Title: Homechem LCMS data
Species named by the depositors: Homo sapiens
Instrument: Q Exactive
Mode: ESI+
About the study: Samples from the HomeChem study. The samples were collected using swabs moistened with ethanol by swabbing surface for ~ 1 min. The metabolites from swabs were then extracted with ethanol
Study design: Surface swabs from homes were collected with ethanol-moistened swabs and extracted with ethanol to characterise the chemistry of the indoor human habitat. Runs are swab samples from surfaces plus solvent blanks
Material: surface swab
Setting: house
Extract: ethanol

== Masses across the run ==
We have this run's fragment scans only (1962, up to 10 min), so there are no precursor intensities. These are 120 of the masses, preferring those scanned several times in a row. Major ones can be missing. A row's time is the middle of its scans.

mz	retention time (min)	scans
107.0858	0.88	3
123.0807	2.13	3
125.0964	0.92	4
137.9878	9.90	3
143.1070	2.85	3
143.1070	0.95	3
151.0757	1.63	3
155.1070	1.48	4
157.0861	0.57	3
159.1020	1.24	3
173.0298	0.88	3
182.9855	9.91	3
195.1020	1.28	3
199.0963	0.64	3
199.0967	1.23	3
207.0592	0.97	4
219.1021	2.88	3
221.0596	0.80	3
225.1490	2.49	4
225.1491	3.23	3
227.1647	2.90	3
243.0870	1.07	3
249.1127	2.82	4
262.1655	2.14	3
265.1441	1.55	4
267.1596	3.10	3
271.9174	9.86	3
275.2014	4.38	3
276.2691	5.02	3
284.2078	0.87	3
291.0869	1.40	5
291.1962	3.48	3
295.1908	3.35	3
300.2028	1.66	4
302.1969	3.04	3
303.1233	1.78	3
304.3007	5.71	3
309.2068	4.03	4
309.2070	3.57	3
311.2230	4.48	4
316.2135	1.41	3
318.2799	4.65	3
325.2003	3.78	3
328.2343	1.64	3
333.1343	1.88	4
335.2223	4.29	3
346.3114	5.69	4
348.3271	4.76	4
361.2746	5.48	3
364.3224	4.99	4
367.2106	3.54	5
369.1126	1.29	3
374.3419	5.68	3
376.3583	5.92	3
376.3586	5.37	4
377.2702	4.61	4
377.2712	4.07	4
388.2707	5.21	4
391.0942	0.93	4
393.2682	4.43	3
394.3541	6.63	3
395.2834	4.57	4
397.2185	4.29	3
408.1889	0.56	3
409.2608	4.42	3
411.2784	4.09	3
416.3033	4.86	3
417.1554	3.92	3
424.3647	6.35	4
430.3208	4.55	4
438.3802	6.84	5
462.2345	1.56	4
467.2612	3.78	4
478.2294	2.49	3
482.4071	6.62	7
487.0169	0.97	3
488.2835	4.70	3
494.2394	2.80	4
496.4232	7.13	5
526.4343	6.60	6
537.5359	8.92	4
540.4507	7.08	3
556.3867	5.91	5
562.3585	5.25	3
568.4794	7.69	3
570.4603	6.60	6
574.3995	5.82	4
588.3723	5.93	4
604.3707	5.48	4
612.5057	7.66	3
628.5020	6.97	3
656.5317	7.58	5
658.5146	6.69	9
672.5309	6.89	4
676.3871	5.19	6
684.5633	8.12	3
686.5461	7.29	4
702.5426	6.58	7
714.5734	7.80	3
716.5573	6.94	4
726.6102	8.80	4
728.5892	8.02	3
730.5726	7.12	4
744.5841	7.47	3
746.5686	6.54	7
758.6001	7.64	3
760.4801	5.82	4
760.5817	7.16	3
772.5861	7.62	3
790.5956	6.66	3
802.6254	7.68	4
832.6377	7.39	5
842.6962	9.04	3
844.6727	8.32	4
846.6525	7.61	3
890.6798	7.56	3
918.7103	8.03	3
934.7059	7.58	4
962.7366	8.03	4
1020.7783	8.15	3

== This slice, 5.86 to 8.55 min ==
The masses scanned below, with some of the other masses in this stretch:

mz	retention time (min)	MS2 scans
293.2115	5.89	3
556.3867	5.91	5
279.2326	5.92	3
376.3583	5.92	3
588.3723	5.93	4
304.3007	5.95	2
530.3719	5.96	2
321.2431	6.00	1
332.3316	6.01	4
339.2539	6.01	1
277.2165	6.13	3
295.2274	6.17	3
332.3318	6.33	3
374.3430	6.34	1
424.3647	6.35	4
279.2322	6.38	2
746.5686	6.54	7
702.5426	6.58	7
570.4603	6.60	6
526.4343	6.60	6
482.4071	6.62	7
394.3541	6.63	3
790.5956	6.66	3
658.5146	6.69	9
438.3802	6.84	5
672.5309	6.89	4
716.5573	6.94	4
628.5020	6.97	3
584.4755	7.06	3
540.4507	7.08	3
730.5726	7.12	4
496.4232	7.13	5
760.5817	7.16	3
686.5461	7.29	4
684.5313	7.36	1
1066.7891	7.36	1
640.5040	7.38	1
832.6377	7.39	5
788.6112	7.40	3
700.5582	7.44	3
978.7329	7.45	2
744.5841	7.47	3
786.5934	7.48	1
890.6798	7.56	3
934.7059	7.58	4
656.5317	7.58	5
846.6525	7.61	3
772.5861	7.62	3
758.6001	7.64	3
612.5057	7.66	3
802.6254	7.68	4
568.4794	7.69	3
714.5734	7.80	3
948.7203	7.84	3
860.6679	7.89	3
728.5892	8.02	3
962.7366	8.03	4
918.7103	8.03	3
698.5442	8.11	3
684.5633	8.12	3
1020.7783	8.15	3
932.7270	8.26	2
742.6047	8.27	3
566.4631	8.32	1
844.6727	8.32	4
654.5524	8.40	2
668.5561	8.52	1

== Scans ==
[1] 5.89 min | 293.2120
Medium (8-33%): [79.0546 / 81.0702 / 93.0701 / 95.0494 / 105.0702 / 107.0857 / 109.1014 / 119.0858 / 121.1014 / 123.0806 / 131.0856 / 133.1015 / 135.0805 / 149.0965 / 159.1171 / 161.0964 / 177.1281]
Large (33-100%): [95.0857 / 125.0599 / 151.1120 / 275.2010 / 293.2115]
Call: Composition C18H29O3+; not identified further.
Peaks:
- 293.2115 C18H29O3+ (precursor)
- 275.2010 C18H27O2+
- 177.1281 C12H17O+
- 161.0964 C11H13O+
- 159.1171 C12H15+
- 151.1120 C10H15O+
- 149.0965 C10H13O+
- 135.0805 C9H11O+
- 133.1015 C10H13+
- 131.0856 C10H11+
- 125.0599 C7H9O2+
- 123.0806 C8H11O+
- 121.1014 C9H13+
- 119.0858 C9H11+
- 109.1014 C8H13+
- 107.0857 C8H11+
- 105.0702 C8H9+
- 95.0857 C7H11+
- 95.0494 C6H7O+
- 93.0701 C7H9+
- 81.0702 C6H9+
- 79.0546 C6H7+

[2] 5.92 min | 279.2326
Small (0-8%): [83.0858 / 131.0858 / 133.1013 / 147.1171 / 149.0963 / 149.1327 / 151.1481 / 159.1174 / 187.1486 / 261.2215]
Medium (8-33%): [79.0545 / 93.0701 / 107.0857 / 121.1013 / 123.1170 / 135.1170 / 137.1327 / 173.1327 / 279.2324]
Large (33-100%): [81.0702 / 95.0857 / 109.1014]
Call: C18H30O2, seen as [M+H]+: FA 18:3.
Peaks:
- 279.2324 C18H31O2+ (precursor)
- 261.2215 C18H29O+
- 151.1481 C11H19+
- 149.1327 C11H17+
- 149.0963 C10H13O+
- 147.1171 C11H15+
- 137.1327 C10H17+
- 135.1170 C10H15+
- 133.1013 C10H13+
- 131.0858 C10H11+
- 123.1170 C9H15+
- 121.1013 C9H13+
- 109.1014 C8H13+
- 107.0857 C8H11+
- 95.0857 C7H11+
- 93.0701 C7H9+
- 83.0858 C6H11+
- 81.0702 C6H9+
- 79.0545 C6H7+

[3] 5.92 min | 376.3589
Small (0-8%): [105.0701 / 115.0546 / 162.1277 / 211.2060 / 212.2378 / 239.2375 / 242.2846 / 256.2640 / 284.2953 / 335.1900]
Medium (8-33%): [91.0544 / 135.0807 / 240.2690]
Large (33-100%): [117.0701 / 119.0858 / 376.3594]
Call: Composition C25H46NO+; not identified further.
Peaks:
- 376.3594 C25H46NO+ (precursor)
- 256.2640 C16H34NO+
- 240.2690 C16H34N+
- 212.2378 C14H30N+
- 211.2060 C14H27O+
- 135.0807 C9H11O+
- 119.0858 C9H11+
- 117.0701 C9H9+
- 105.0701 C8H9+
- 91.0544 C7H7+

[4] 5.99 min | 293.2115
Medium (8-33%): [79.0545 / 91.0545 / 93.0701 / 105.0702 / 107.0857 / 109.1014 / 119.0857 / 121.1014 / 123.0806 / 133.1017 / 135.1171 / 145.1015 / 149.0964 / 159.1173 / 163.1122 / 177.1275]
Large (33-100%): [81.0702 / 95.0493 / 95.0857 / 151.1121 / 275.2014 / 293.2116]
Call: Composition C18H29O3+; not identified further.
Peaks:
- 293.2116 C18H29O3+ (precursor)
- 275.2014 C18H27O2+
- 177.1275 C12H17O+
- 163.1122 C11H15O+
- 159.1173 C12H15+
- 151.1121 C10H15O+
- 149.0964 C10H13O+
- 145.1015 C11H13+
- 135.1171 C10H15+
- 133.1017 C10H13+
- 123.0806 C8H11O+
- 121.1014 C9H13+
- 119.0857 C9H11+
- 109.1014 C8H13+
- 107.0857 C8H11+
- 105.0702 C8H9+
- 95.0857 C7H11+
- 95.0493 C6H7O+
- 93.0701 C7H9+
- 91.0545 C7H7+
- 81.0702 C6H9+
- 79.0545 C6H7+

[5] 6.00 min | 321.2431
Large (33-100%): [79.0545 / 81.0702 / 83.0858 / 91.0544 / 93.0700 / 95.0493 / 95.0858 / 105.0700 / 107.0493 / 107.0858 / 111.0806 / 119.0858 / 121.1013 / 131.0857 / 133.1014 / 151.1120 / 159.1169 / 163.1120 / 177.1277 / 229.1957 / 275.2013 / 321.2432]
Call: Composition C20H33O3+; not identified further.
Peaks:
- 321.2432 C20H33O3+ (precursor)
- 275.2013 C18H27O2+
- 229.1957 C17H25+
- 177.1277 C12H17O+
- 163.1120 C11H15O+
- 159.1169 C12H15+
- 151.1120 C10H15O+
- 133.1014 C10H13+
- 131.0857 C10H11+
- 121.1013 C9H13+
- 119.0858 C9H11+
- 111.0806 C7H11O+
- 107.0858 C8H11+
- 107.0493 C7H7O+
- 105.0700 C8H9+
- 95.0858 C7H11+
- 95.0493 C6H7O+
- 93.0700 C7H9+
- 91.0544 C7H7+
- 83.0858 C6H11+
- 81.0702 C6H9+
- 79.0545 C6H7+

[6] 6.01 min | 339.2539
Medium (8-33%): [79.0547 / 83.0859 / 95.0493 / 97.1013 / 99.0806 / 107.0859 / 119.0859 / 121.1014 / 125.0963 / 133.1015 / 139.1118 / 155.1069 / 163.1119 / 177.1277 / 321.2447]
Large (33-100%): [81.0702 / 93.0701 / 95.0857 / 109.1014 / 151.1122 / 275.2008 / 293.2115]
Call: Tentatively the lipid FA 18:3;O2 ethyl ester (C20H34O4, [M+H]+).
Peaks:
- 293.2115 C18H29O3+
- 275.2008 C18H27O2+
- 177.1277 C12H17O+
- 163.1119 C11H15O+
- 155.1069 C9H15O2+
- 151.1122 C10H15O+
- 139.1118 C9H15O+
- 133.1015 C10H13+
- 125.0963 C8H13O+
- 121.1014 C9H13+
- 119.0859 C9H11+
- 109.1014 C8H13+
- 107.0859 C8H11+
- 99.0806 C6H11O+
- 97.1013 C7H13+
- 95.0857 C7H11+
- 95.0493 C6H7O+
- 93.0701 C7H9+
- 83.0859 C6H11+
- 81.0702 C6H9+
- 79.0547 C6H7+

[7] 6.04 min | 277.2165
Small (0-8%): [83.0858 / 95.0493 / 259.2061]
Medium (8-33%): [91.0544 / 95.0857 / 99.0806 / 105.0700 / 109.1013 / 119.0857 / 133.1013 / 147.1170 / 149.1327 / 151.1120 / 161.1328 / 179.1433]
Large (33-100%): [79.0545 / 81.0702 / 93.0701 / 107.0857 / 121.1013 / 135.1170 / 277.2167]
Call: Composition C18H29O2+; not identified further. Possibly formed in the source.
Peaks:
- 277.2167 C18H29O2+ (precursor)
- 259.2061 C18H27O+
- 179.1433 C12H19O+
- 161.1328 C12H17+
- 151.1120 C10H15O+
- 149.1327 C11H17+
- 147.1170 C11H15+
- 135.1170 C10H15+
- 133.1013 C10H13+
- 121.1013 C9H13+
- 119.0857 C9H11+
- 109.1013 C8H13+
- 107.0857 C8H11+
- 105.0700 C8H9+
- 99.0806 C6H11O+
- 95.0857 C7H11+
- 95.0493 C6H7O+
- 93.0701 C7H9+
- 91.0544 C7H7+
- 83.0858 C6H11+
- 81.0702 C6H9+
- 79.0545 C6H7+

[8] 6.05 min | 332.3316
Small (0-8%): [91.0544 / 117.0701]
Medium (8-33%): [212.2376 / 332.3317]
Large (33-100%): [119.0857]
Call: Composition C23H42N+; not identified further. Likely class: Benzene and substituted derivatives.
Peaks:
- 332.3317 C23H42N+ (precursor)
- 212.2376 C14H30N+
- 119.0857 C9H11+
- 117.0701 C9H9+
- 91.0544 C7H7+

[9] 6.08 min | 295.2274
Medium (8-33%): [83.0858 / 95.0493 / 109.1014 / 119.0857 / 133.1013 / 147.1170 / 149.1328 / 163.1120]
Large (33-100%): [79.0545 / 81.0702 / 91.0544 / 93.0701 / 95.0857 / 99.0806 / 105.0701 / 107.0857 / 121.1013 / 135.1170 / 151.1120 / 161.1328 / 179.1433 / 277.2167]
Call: Composition C18H31O3+; not identified further.
Peaks:
- 277.2167 C18H29O2+
- 179.1433 C12H19O+
- 163.1120 C11H15O+
- 161.1328 C12H17+
- 151.1120 C10H15O+
- 149.1328 C11H17+
- 147.1170 C11H15+
- 135.1170 C10H15+
- 133.1013 C10H13+
- 121.1013 C9H13+
- 119.0857 C9H11+
- 109.1014 C8H13+
- 107.0857 C8H11+
- 105.0701 C8H9+
- 99.0806 C6H11O+
- 95.0857 C7H11+
- 95.0493 C6H7O+
- 93.0701 C7H9+
- 91.0544 C7H7+
- 83.0858 C6H11+
- 81.0702 C6H9+
- 79.0545 C6H7+

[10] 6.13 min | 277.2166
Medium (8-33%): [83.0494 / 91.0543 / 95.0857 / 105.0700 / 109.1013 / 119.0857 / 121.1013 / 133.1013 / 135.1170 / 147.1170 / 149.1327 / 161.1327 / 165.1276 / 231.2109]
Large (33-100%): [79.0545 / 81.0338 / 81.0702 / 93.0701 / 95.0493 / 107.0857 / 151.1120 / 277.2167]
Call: Composition C18H29O2+; not identified further.
Peaks:
- 277.2167 C18H29O2+ (precursor)
- 231.2109 C17H27+
- 165.1276 C11H17O+
- 161.1327 C12H17+
- 151.1120 C10H15O+
- 149.1327 C11H17+
- 147.1170 C11H15+
- 135.1170 C10H15+
- 133.1013 C10H13+
- 121.1013 C9H13+
- 119.0857 C9H11+
- 109.1013 C8H13+
- 107.0857 C8H11+
- 105.0700 C8H9+
- 95.0857 C7H11+
- 95.0493 C6H7O+
- 93.0701 C7H9+
- 91.0543 C7H7+
- 83.0494 C5H7O+
- 81.0702 C6H9+
- 81.0338 C5H5O+
- 79.0545 C6H7+

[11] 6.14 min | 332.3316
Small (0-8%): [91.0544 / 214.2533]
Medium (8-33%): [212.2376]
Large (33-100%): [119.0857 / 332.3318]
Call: Composition C23H42N+; not identified further.
Peaks:
- 332.3318 C23H42N+ (precursor)
- 212.2376 C14H30N+
- 119.0857 C9H11+
- 91.0544 C7H7+

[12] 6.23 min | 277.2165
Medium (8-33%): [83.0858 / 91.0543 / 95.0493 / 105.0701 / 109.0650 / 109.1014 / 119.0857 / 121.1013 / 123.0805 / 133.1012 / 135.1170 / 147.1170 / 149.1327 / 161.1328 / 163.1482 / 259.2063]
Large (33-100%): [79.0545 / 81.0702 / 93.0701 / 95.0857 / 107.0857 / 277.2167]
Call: Composition C18H29O2+; not identified further.
Peaks:
- 277.2167 C18H29O2+ (precursor)
- 259.2063 C18H27O+
- 163.1482 C12H19+
- 161.1328 C12H17+
- 149.1327 C11H17+
- 147.1170 C11H15+
- 135.1170 C10H15+
- 133.1012 C10H13+
- 123.0805 C8H11O+
- 121.1013 C9H13+
- 119.0857 C9H11+
- 109.1014 C8H13+
- 109.0650 C7H9O+
- 107.0857 C8H11+
- 105.0701 C8H9+
- 95.0857 C7H11+
- 95.0493 C6H7O+
- 93.0701 C7H9+
- 91.0543 C7H7+
- 83.0858 C6H11+
- 81.0702 C6H9+
- 79.0545 C6H7+

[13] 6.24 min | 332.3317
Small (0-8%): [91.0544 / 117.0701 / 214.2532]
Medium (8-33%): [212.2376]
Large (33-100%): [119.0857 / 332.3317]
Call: Composition C23H42N+; not identified further.
Peaks:
- 332.3317 C23H42N+ (precursor)
- 212.2376 C14H30N+
- 119.0857 C9H11+
- 91.0544 C7H7+

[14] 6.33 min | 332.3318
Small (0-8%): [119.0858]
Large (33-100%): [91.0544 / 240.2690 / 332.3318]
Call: Benzyl-dimethyl-tetradecylammonium, CCCCCCCCCCCCCC[N+](C)(C)Cc1ccccc1 or a close isomer (C23H42N, [M]+).
Peaks:
- 332.3318 C23H42N+ (precursor)
- 240.2690 C16H34N+
- 91.0544 C7H7+

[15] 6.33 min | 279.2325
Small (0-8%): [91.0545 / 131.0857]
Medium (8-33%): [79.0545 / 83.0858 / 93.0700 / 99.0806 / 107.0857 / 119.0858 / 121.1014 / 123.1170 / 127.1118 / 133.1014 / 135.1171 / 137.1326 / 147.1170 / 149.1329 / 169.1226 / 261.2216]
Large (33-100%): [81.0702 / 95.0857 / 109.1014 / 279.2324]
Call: Composition C18H31O2+; not identified further. Likely class: Fatty Acyls.
Peaks:
- 279.2324 C18H31O2+ (precursor)
- 261.2216 C18H29O+
- 169.1226 C10H17O2+
- 149.1329 C11H17+
- 147.1170 C11H15+
- 137.1326 C10H17+
- 135.1171 C10H15+
- 133.1014 C10H13+
- 131.0857 C10H11+
- 127.1118 C8H15O+
- 123.1170 C9H15+
- 121.1014 C9H13+
- 119.0858 C9H11+
- 109.1014 C8H13+
- 107.0857 C8H11+
- 99.0806 C6H11O+
- 95.0857 C7H11+
- 93.0700 C7H9+
- 91.0545 C7H7+
- 83.0858 C6H11+
- 81.0702 C6H9+
- 79.0545 C6H7+

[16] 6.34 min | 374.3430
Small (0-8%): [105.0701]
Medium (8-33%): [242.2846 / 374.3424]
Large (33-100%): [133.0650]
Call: Composition C25H44NO+; not identified further.
Peaks:
- 374.3424 C25H44NO+ (precursor)
- 242.2846 C16H36N+
- 133.0650 C9H9O+

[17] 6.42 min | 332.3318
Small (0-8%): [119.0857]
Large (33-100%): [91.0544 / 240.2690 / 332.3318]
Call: Benzyl-dimethyl-tetradecylammonium, CCCCCCCCCCCCCC[N+](C)(C)Cc1ccccc1 or a close isomer (C23H42N, [M]+).
Peaks:
- 332.3318 C23H42N+ (precursor)
- 240.2690 C16H34N+
- 119.0857 C9H11+
- 91.0544 C7H7+

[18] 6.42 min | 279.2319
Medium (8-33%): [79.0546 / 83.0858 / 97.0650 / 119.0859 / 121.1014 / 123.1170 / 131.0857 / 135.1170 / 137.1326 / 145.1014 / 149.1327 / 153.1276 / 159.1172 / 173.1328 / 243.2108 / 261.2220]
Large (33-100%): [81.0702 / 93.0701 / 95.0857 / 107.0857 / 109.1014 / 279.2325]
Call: Composition C18H31O2+; not identified further. Likely class: Fatty Acyls.
Peaks:
- 279.2325 C18H31O2+ (precursor)
- 261.2220 C18H29O+
- 243.2108 C18H27+
- 153.1276 C10H17O+
- 149.1327 C11H17+
- 145.1014 C11H13+
- 137.1326 C10H17+
- 135.1170 C10H15+
- 131.0857 C10H11+
- 123.1170 C9H15+
- 121.1014 C9H13+
- 119.0859 C9H11+
- 109.1014 C8H13+
- 107.0857 C8H11+
- 97.0650 C6H9O+
- 95.0857 C7H11+
- 93.0701 C7H9+
- 83.0858 C6H11+
- 81.0702 C6H9+
- 79.0546 C6H7+

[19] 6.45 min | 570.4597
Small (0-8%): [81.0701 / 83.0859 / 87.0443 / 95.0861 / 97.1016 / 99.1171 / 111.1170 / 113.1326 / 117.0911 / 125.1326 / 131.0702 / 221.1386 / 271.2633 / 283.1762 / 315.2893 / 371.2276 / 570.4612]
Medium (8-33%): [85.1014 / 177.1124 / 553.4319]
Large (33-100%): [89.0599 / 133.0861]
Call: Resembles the [M+NH4]+ spectrum of Polidocanol (CCCCCCCCCCCCOCCOCCOCCOCCOCCOCCOCCOCCOCCO, m/z 600.4681); the precursor differs by -CH2O. (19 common, 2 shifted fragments) Likely C29H60O9, observed as [M+NH4]+. The scaffold is a hypothesis.
Peaks:
- 570.4612 C29H64NO9+ (precursor)
- 553.4319 C29H61O9+
- 371.2276 C16H35O9+
- 283.1762 C12H27O7+
- 271.2633 C17H35O2+
- 221.1386 C10H21O5+
- 177.1124 C8H17O4+
- 133.0861 C6H13O3+
- 131.0702 C6H11O3+
- 125.1326 C9H17+
- 117.0911 C6H13O2+
- 113.1326 C8H17+
- 111.1170 C8H15+
- 99.1171 C7H15+
- 97.1016 C7H13+
- 89.0599 C4H9O2+
- 87.0443 C4H7O2+
- 85.1014 C6H13+
- 83.0859 C6H11+

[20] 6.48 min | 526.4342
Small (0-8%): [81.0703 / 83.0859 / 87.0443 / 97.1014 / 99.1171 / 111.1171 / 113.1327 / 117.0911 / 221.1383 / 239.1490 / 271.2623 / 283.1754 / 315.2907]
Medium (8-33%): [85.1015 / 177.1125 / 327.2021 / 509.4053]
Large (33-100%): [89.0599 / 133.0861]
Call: Ion C27H60NO8+, likely [M+NH4]+ of C27H56O8; structure open.
Peaks:
- 509.4053 C27H57O8+
- 327.2021 C14H31O8+
- 87.0443 C4H7O2+
- 85.1015 C6H13+
Structure candidates for C27H56O8 [M+NH4]+, most likely first:
- 19% CCCCCCCCCCCCCOCCOCCOCCOCCOCCOCCOCCO
- 10% CCCCCCCCCCCC(C)OCCOCCOCCOCCOCCOCCOCCO (in silico)
- 71% not listed

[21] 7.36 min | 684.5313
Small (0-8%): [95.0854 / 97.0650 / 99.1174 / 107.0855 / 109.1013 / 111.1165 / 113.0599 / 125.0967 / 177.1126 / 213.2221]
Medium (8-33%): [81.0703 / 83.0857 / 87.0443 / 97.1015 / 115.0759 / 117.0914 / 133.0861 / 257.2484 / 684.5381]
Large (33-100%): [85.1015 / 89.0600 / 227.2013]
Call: Low-mass fragments fit 133.0861 C6H13O3+, 125.0967 C8H13O+, 117.0914 C6H13O2+, 115.0759 C6H11O2+, 113.0599 C6H9O2+, 111.1165 C8H15+, 109.1013 C8H13+, 107.0855 C8H11+, 99.1174 C7H15+, 97.1015 C7H13+, 97.0650 C6H9O+, 95.0854 C7H11+, 89.0600 C4H9O2+, 87.0443 C4H7O2+, 85.1015 C6H13+, 83.0857 C6H11+, 81.0703 C6H9+. Formula: undetermined. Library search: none.

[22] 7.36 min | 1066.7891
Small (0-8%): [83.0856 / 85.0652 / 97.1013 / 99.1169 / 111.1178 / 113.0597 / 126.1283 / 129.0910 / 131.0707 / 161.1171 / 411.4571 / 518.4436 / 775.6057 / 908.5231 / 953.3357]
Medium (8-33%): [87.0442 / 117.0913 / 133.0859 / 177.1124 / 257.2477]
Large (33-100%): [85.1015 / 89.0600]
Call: Ion formula probably C53H112NO19+.
Peaks:
- 257.2477 C16H33O2+
- 177.1124 C8H17O4+
- 161.1171 C8H17O3+
- 133.0859 C6H13O3+
- 131.0707 C6H11O3+
- 117.0913 C6H13O2+
- 113.0597 C6H9O2+
- 111.1178 C8H15+
- 99.1169 C7H15+
- 97.1013 C7H13+
- 89.0600 C4H9O2+
- 87.0442 C4H7O2+
- 85.1015 C6H13+

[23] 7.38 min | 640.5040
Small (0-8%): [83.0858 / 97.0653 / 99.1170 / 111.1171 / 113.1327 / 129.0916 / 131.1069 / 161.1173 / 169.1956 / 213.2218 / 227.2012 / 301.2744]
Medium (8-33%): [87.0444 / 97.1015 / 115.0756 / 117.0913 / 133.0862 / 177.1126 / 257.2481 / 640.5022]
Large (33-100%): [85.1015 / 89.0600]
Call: Ion C33H70NO10+, likely [M+NH4]+ of C33H66O10; structure open. A better scan would help confirm this.
Peaks:
- 640.5022 C33H70NO10+ (precursor)
- 301.2744 C18H37O3+
- 257.2481 C16H33O2+
- 227.2012 C14H27O2+
- 213.2218 C14H29O+
- 177.1126 C8H17O4+
- 169.1956 C12H25+
- 133.0862 C6H13O3+
- 117.0913 C6H13O2+
- 115.0756 C6H11O2+
- 113.1327 C8H17+
- 111.1171 C8H15+
- 99.1170 C7H15+
- 97.1015 C7H13+
- 97.0653 C6H9O+
- 89.0600 C4H9O2+
- 87.0444 C4H7O2+
- 85.1015 C6H13+
- 83.0858 C6H11+
Structure candidates for C33H66O10 [M+NH4]+, most likely first:
- 43% C=CCOCCOCCOCCOCCOCCOCCOCCOCCOCCOCCCCCCCCCCCC
- 3% CCCCCCCCCCCCOCCOCCOCCOCCOCCOCCOCCOCCC(=O)OC(C)(C)C
- 3% CCCCCCCCCCCCOCCOCCOCCOCCOCCOCCOCCOCCOC1CCCCO1
- 51% not listed

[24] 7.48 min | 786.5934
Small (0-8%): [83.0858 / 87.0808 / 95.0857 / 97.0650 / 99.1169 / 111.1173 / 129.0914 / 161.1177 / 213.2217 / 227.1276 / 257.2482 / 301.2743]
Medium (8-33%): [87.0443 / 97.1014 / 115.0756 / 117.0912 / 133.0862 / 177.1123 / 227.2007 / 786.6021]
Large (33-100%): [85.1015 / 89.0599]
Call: Ion C40H84NO13+, likely [M+NH4]+ of C40H80O13; structure open.
Peaks:
- 786.6021 C40H84NO13+ (precursor)
- 301.2743 C18H37O3+
- 257.2482 C16H33O2+
- 227.2007 C14H27O2+
- 177.1123 C8H17O4+
- 133.0862 C6H13O3+
- 117.0912 C6H13O2+
- 115.0756 C6H11O2+
- 111.1173 C8H15+
- 99.1169 C7H15+
- 97.1014 C7H13+
- 97.0650 C6H9O+
- 89.0599 C4H9O2+
- 87.0443 C4H7O2+
- 85.1015 C6H13+
- 83.0858 C6H11+
Structure candidates for C40H80O13 [M+NH4]+, most likely first:
- 10% CCCCCCCCCCCCOCCOCCOCCOCCOCCOCCOCCOCCOCCOCCOCCOC(=O)CCCCC
- 8% C=C(C)COCCOCCOCCOCCOCCOCCOCCOCCOCCOCCOCCOCCOCCCCCCCCCCCC (in silico)
- 82% not listed

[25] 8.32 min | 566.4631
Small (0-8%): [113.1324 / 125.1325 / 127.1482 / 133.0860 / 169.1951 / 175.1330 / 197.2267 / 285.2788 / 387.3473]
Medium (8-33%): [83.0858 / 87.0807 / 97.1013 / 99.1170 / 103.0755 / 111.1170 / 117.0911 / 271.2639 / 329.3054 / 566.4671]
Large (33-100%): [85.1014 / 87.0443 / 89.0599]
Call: Ion C30H64NO8+, likely [M+NH4]+ of C30H60O8; structure open.
Peaks:
- 566.4671 C30H64NO8+ (precursor)
- 329.3054 C20H41O3+
- 285.2788 C18H37O2+
- 271.2639 C17H35O2+
- 175.1330 C9H19O3+
- 169.1951 C12H25+
- 127.1482 C9H19+
- 125.1325 C9H17+
- 117.0911 C6H13O2+
- 113.1324 C8H17+
- 111.1170 C8H15+
- 103.0755 C5H11O2+
- 99.1170 C7H15+
- 97.1013 C7H13+
- 87.0807 C5H11O+
- 87.0443 C4H7O2+
- 85.1014 C6H13+
- 83.0858 C6H11+

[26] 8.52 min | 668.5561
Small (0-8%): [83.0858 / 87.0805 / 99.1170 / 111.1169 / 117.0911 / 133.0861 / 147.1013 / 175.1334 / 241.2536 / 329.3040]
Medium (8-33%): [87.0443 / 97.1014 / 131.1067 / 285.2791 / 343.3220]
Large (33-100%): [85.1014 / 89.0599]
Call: Low-mass fragments fit 133.0861 C6H13O3+, 117.0911 C6H13O2+, 97.1014 C7H13+, 89.0599 C4H9O2+, 87.0443 C4H7O2+, 85.1014 C6H13+, 83.0858 C6H11+. Formula: undetermined. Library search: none.

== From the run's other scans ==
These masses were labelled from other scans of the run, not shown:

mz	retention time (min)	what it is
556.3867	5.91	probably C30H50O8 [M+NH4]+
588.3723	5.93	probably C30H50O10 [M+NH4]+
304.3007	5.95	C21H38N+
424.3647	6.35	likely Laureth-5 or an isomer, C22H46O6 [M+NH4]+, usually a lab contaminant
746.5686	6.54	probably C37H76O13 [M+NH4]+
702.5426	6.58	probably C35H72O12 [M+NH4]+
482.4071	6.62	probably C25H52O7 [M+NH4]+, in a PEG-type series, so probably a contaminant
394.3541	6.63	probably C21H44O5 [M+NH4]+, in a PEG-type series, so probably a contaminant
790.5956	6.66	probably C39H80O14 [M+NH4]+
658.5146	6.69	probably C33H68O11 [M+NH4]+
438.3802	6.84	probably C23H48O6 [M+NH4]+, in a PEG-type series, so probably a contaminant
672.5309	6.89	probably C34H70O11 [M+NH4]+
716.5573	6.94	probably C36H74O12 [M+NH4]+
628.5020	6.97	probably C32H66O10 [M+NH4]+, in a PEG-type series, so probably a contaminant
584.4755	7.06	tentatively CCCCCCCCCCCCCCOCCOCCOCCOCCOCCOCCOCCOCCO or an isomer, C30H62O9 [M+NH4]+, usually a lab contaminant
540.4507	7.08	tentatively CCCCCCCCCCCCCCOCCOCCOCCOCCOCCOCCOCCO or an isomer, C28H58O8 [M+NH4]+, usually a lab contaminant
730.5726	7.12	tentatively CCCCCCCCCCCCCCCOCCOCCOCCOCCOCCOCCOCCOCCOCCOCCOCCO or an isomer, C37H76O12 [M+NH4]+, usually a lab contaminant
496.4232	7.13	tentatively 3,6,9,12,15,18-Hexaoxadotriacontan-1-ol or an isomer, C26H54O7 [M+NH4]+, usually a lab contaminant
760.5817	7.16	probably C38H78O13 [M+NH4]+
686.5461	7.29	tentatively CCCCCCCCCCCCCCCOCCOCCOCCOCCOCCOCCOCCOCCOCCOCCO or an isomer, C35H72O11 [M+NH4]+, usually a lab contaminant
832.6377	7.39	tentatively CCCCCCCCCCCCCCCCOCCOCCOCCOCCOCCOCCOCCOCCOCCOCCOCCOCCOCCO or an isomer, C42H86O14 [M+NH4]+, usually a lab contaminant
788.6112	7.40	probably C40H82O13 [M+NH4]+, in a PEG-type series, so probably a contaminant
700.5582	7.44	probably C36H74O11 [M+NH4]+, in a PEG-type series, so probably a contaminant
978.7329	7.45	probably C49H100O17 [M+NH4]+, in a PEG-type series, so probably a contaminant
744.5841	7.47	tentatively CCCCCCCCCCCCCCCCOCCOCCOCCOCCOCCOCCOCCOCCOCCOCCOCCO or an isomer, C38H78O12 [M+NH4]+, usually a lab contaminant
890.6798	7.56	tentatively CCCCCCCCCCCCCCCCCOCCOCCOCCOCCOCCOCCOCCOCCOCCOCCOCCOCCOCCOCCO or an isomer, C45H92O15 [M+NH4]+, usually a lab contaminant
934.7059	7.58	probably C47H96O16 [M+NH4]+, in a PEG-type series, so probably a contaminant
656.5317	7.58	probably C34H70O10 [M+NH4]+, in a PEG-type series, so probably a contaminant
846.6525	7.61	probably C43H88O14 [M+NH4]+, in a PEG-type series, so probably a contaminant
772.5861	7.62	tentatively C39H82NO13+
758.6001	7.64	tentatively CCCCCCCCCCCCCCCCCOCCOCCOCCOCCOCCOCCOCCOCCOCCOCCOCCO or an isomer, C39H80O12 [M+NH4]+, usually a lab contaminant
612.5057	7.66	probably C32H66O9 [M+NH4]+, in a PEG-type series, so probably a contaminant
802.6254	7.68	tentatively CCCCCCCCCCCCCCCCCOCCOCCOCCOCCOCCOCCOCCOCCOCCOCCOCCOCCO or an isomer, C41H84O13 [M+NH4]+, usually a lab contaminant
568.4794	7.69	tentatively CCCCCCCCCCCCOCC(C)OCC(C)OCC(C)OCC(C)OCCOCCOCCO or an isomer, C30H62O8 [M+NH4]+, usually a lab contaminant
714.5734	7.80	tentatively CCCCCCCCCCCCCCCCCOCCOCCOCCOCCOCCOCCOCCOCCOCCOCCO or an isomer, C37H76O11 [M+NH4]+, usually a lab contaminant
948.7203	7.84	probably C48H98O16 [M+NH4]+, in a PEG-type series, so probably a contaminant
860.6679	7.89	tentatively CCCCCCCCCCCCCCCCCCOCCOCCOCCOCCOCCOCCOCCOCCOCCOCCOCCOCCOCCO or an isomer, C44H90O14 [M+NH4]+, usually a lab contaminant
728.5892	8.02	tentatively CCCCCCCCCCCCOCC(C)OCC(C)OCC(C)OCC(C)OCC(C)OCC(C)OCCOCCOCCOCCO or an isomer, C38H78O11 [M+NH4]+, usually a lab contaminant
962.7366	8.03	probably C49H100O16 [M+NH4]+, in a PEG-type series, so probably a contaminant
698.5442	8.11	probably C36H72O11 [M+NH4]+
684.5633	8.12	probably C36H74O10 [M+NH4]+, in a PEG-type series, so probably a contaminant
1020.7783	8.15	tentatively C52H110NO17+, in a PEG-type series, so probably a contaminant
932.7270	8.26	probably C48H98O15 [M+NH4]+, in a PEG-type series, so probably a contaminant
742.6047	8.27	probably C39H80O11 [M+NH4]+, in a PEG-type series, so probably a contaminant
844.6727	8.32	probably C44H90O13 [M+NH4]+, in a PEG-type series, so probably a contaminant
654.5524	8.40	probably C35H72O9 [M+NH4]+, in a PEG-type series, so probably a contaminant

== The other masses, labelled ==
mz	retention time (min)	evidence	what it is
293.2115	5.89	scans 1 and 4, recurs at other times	C18H29O3+ (perhaps background, or a peak's tail)
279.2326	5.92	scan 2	putatively FA 18:3, C18H30O2 [M+H]+
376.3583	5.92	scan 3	C25H46NO+
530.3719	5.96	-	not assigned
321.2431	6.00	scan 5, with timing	probably [M+H-H2O]+ of the molecule that gives 339.2539 (tentatively FA 18:3;O2 ethyl ester)
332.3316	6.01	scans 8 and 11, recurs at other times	C23H42N+ (perhaps background, or a peak's tail)
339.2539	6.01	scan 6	tentatively FA 18:3;O2 ethyl ester, C20H34O4 [M+H]+
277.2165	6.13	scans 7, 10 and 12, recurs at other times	C18H29O2+ (perhaps background, or a peak's tail)
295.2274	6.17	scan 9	C18H31O3+
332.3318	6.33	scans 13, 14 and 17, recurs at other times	Benzyl-dimethyl-tetradecylammonium or an isomer, C23H42N [M]+, usually a lab contaminant (perhaps background, or a peak's tail)
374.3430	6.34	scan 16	C25H44NO+
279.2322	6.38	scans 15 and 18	C18H31O2+
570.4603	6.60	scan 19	probably C29H60O9 [M+NH4]+, in a PEG-type series, so probably a contaminant
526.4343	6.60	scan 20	probably C27H56O8 [M+NH4]+, in a PEG-type series, so probably a contaminant
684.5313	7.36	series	likely an ethoxylated polymer, one of a series 44.026 Da apart in neutral mass
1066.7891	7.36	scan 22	tentatively C53H112NO19+
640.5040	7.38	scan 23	probably C33H66O10 [M+NH4]+, in a PEG-type series, so probably a contaminant
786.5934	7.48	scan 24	probably C40H80O13 [M+NH4]+
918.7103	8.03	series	likely an ethoxylated polymer, one of a series 44.026 Da apart in neutral mass
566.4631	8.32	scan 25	probably C30H60O8 [M+NH4]+
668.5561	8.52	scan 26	not assigned

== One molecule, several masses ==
- At 6.01 min, 2 masses probably come from one molecule, tentatively FA 18:3;O2 ethyl ester (C20H34O4): 339.2539 [M+H]+ and 321.2431 [M+H-H2O]+.